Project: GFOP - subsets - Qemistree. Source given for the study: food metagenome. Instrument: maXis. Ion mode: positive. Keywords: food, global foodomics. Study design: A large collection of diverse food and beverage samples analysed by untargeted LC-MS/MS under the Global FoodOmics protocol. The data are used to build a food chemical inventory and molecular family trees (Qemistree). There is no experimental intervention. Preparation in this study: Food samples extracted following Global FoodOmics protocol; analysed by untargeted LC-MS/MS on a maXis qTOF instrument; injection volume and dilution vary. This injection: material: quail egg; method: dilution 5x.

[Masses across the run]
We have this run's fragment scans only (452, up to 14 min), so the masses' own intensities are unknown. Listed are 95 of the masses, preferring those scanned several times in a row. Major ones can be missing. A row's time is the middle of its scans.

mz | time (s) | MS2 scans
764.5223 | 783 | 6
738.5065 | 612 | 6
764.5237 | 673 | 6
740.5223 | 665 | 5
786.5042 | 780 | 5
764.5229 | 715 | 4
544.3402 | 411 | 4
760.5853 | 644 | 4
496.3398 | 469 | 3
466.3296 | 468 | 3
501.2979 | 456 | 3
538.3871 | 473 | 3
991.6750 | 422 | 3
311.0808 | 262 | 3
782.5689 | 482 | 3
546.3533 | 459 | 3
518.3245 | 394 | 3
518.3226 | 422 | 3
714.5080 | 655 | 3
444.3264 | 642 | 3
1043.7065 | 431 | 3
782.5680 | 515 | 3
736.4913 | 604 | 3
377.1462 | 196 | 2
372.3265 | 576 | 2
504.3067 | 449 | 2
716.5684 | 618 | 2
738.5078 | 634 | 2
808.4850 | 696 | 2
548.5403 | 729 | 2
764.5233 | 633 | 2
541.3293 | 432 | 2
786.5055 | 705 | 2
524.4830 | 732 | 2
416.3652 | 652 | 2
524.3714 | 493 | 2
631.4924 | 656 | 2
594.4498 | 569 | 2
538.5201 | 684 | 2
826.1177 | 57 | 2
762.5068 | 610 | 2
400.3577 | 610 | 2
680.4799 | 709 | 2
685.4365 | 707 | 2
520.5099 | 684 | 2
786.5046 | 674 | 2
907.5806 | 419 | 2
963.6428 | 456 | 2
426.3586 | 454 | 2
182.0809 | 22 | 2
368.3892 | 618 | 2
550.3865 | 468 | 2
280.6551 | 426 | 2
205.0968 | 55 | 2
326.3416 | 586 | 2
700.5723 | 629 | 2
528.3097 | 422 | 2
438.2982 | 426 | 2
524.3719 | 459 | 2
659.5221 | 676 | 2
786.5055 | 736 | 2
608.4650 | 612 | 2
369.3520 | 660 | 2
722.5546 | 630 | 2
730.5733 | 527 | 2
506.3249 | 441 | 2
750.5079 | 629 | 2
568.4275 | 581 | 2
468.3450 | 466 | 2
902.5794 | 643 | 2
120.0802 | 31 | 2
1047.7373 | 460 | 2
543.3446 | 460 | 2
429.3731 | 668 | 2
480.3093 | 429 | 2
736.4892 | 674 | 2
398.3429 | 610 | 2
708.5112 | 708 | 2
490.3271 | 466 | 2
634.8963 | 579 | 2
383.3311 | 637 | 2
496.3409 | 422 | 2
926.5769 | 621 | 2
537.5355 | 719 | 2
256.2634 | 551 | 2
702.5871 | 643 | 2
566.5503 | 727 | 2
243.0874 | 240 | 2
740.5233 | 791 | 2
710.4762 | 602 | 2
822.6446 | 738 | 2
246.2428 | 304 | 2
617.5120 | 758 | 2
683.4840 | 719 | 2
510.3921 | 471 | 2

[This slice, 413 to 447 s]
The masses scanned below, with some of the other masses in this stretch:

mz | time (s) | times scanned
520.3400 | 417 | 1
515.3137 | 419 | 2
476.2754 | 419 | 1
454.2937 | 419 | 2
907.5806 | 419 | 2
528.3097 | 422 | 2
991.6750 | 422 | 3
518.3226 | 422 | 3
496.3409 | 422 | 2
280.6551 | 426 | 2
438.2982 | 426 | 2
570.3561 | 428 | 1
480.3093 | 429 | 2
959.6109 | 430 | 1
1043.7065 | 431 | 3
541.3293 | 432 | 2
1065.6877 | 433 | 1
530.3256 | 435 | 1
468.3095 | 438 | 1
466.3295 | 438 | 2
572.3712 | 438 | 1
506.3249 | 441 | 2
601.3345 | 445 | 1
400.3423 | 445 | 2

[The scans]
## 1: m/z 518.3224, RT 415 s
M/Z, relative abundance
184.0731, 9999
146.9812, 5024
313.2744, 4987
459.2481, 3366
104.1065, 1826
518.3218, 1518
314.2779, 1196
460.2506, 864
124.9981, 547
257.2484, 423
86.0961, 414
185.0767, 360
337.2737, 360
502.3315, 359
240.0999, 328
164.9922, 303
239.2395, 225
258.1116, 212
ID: Ion formula C24H50NNaO7P+; adduct and structure open. Confidence 1.00. Likely class: Glycerophospholipids.
Peaks:
  86.0961 = C5H12N+
  104.1065 = C5H14NO+
  146.9812 = C2H5NaO4P+
  459.2481 = C21H41NaO7P+

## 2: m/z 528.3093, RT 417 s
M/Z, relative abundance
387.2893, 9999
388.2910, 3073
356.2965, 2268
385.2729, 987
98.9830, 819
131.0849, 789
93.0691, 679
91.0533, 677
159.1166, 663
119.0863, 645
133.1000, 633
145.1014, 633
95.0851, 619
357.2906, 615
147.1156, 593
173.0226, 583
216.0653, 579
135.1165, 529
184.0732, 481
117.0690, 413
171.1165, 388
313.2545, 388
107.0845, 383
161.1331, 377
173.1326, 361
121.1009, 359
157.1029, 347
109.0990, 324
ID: LPE 22:5, C27H46NO7P, [M+H]+; lysophosphatidylethanolamine by its class-specific fragments.
Peaks:
  91.0533 = C7H7+
  93.0691 = C7H9+
  95.0851 = C7H11+
  98.9830 = H4O4P+
  117.0690 = C9H9+
  131.0849 = C10H11+
  133.1000 = C10H13+
  135.1165 = C10H15+
  145.1014 = C11H13+
  147.1156 = C11H15+
  159.1166 = C12H15+
  216.0653 = C12H10NO3+
  385.2729 = C25H37O3+
  387.2893 = C25H39O3+

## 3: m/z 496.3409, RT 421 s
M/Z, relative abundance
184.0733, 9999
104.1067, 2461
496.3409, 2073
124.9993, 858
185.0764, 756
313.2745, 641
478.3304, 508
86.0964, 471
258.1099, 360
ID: Level 3: LPC 16:0 | C24H50NO7P | [M+H]+.
Peaks:
  86.0964 = C5H12N+
  104.1067 = C5H14NO+
  124.9993 = C2H6O4P+
  184.0733 = C5H15NO4P+
  496.3409 = precursor

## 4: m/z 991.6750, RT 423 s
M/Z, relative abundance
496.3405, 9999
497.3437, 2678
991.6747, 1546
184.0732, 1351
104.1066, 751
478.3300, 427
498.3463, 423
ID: Appears at about the same time as scan 3, and the two masses fit one molecule, C24H50NO7P, as [M+H]+ there and [2M+H]+ here. So this ion is probably C48H101N2O14P2+.
Peaks:
  104.1066 = C5H14NO+
  184.0732 = C5H15NO4P+
  991.6747 = precursor

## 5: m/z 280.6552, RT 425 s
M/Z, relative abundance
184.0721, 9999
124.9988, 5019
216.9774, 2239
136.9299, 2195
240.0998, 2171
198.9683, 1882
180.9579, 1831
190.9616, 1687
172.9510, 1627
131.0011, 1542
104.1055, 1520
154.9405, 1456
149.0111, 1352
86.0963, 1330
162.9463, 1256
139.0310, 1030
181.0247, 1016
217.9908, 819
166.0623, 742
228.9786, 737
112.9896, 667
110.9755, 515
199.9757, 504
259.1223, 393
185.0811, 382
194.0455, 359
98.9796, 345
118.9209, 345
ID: Likely inorganic or metal-containing ion. This scan alone may not settle the call. Confidence 0.78.

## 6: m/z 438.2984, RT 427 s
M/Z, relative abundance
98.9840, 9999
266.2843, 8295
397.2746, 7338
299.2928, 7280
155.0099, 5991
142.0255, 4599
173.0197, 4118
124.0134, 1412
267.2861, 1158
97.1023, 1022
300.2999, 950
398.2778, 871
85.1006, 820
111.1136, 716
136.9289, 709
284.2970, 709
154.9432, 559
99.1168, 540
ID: Ion formula C21H45NO6P+; adduct and structure open. Confidence 0.99.
Peaks:
  85.1006 = C6H13+
  98.9840 = H4O4P+
  99.1168 = C7H15+
  142.0255 = C2H9NO4P+
  155.0099 = C3H8O5P+
  173.0197 = C3H10O6P+
  266.2843 = C18H36N+
  299.2928 = C19H39O2+

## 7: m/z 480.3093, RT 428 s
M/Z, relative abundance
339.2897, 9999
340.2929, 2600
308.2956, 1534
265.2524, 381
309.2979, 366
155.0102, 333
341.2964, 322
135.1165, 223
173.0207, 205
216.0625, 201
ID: LPE 18:1, C23H46NO7P, [M+H]+; lysophosphatidylethanolamine by its class-specific fragments.
Peaks:
  339.2897 = C21H39O3+

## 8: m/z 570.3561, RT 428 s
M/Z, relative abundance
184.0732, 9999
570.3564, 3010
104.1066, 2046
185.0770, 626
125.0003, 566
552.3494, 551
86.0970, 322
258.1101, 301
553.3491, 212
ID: LPC 22:5, C30H52NO7P, [M+H]+; lysophosphatidylcholine by its class-specific fragments.
Peaks:
  104.1066 = C5H14NO+
  125.0003 = C2H6O4P+
  184.0732 = C5H15NO4P+
  570.3564 = precursor

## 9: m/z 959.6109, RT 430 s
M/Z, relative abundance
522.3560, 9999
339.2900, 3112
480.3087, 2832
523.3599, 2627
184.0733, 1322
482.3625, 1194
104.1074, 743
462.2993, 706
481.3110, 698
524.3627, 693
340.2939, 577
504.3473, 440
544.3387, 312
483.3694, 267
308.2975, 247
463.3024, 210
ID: Comes out with scan 7, and the two masses fit one molecule, C23H46NO7P, as [M+H]+ there and [2M+H]+ here. That would make the ion C46H93N2O14P2+.

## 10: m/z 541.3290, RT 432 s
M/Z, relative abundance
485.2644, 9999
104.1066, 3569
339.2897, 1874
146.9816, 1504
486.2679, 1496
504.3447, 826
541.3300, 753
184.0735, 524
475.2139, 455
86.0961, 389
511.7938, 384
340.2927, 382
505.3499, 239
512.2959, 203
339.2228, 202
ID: Mass differences fit C4H8 to 485.2644. Small ions: 104.1066 C5H14NO+.

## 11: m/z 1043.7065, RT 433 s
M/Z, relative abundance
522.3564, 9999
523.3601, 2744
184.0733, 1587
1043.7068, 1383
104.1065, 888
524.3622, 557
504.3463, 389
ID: Ion formula C52H105N2O14P2+; adduct and structure open. Some main peaks are unassigned, so the spectrum may be mixed.

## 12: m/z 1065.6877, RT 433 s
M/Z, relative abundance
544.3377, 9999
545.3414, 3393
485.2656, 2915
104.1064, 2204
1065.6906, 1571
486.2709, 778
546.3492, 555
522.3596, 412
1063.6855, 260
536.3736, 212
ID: Ion formula C52H104N2NaO14P2+; adduct and structure open. Some main peaks are unassigned, so the spectrum may be mixed.

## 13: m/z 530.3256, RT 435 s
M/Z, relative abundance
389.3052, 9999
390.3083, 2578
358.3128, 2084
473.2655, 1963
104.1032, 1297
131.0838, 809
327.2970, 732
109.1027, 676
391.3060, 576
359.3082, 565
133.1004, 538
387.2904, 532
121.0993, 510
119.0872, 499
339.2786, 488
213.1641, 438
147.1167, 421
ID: Fragments are those of a lysophosphatidylethanolamine. Mass fits LPE 22:4, C27H48NO7P, as [M+H]+.
Peaks:
  133.1004 = C10H13+
  147.1167 = C11H15+
  213.1641 = C16H21+
  389.3052 = C25H41O3+
  473.2655 = C24H42O7P+

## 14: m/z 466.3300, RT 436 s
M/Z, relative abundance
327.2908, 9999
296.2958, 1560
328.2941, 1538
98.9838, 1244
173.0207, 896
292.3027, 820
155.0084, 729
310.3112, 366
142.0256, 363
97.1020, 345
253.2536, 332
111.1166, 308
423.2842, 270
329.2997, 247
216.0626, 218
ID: Ion formula C23H49NO6P+; adduct and structure open. This scan alone may not settle the call.

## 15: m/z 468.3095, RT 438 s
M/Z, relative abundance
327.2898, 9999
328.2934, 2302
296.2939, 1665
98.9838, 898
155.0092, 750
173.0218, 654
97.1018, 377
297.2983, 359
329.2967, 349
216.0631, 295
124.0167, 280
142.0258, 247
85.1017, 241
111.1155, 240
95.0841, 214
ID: Level 3: LPE 17:0 | C22H46NO7P | [M+H]+.
Peaks:
  98.9838 = H4O4P+
  155.0092 = C3H8O5P+
  296.2939 = C19H38NO+
  327.2898 = C20H39O3+

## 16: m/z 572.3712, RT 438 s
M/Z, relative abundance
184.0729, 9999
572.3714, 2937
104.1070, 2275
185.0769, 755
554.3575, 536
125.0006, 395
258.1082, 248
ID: Fragments are those of a lysophosphatidylcholine. Mass fits LPC 22:4, C30H54NO7P, as [M+H]+.
Peaks:
  104.1070 = C5H14NO+
  184.0729 = C5H15NO4P+
  554.3575 = C30H53NO6P+
  572.3714 = precursor

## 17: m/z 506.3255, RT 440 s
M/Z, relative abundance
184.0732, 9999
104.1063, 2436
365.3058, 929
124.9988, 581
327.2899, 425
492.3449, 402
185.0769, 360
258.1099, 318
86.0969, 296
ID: Ion formula C25H49NO7P+; adduct and structure open. Confidence 0.99.
Peaks:
  104.1063 = C5H14NO+
  124.9988 = C2H6O4P+
  184.0732 = C5H15NO4P+
  327.2899 = C20H39O3+

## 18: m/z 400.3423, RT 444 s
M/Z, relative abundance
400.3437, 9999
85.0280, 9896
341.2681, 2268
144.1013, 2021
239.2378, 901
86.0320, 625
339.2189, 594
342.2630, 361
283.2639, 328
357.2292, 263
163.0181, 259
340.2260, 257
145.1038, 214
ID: Fragments are those of a acylcarnitine. Mass fits CAR 16:0, C23H45NO4, as [M+H]+.
Peaks:
  85.0280 = C4H5O2+
  144.1013 = C7H14NO2+
  341.2681 = C20H37O4+
  400.3437 = precursor

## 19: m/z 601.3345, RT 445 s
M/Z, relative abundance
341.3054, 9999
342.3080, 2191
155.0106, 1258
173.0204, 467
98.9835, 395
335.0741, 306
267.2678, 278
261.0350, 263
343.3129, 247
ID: Likely the lipid LPI 18:0 (C27H53O12P, [M+H]+). Confidence 0.78.
Peaks:
  155.0106 = C3H8O5P+
  173.0204 = C3H10O6P+
  341.3054 = C21H41O3+

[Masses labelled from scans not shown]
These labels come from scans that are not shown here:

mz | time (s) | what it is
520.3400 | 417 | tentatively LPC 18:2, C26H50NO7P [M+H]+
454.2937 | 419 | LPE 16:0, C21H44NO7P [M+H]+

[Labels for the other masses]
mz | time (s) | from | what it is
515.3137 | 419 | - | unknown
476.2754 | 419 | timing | probably [M+Na]+ of the molecule that gives 454.2937 (LPE 16:0)
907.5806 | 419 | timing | probably [2M+H]+ of the molecule that gives 454.2937 (LPE 16:0)
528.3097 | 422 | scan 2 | LPE 22:5, C27H46NO7P [M+H]+
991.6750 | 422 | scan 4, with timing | probably [2M+H]+ of the molecule that gives 496.3409 (LPC 16:0)
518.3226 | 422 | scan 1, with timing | probably [M+Na]+ of the molecule that gives 496.3409 (LPC 16:0)
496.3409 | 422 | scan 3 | LPC 16:0, C24H50NO7P [M+H]+
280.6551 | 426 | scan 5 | probably an inorganic or metal-containing ion
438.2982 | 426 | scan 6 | C21H45NO6P+
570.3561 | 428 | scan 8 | LPC 22:5, C30H52NO7P [M+H]+
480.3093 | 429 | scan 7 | LPE 18:1, C23H46NO7P [M+H]+
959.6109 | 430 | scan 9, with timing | probably [2M+H]+ of the molecule that gives 480.3093 (LPE 18:1)
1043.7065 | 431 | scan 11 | probably C52H105N2O14P2+ (the spectrum may be mixed)
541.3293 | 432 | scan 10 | unknown
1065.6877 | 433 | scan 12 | probably C52H104N2NaO14P2+ (the spectrum may be mixed)
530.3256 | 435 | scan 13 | LPE 22:4, C27H48NO7P [M+H]+
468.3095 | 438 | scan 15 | LPE 17:0, C22H46NO7P [M+H]+
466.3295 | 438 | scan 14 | probably C23H49NO6P+
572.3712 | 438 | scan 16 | LPC 22:4, C30H54NO7P [M+H]+
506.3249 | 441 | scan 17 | C25H49NO7P+
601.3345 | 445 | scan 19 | likely LPI 18:0, C27H53O12P [M+H]+
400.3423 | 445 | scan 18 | CAR 16:0, C23H45NO4 [M+H]+

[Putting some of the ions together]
- At 419 s, 3 masses probably come from one molecule, LPE 16:0 (C21H44NO7P): 454.2937 [M+H]+, 476.2754 [M+Na]+ and 907.5806 [2M+H]+.
- At 422 s, 3 masses probably come from one molecule, LPC 16:0 (C24H50NO7P): 496.3409 [M+H]+, 518.3226 [M+Na]+ and 991.6750 [2M+H]+.
- At 429 s, 2 masses probably come from one molecule, LPE 18:1 (C23H46NO7P): 480.3093 [M+H]+ and 959.6109 [2M+H]+.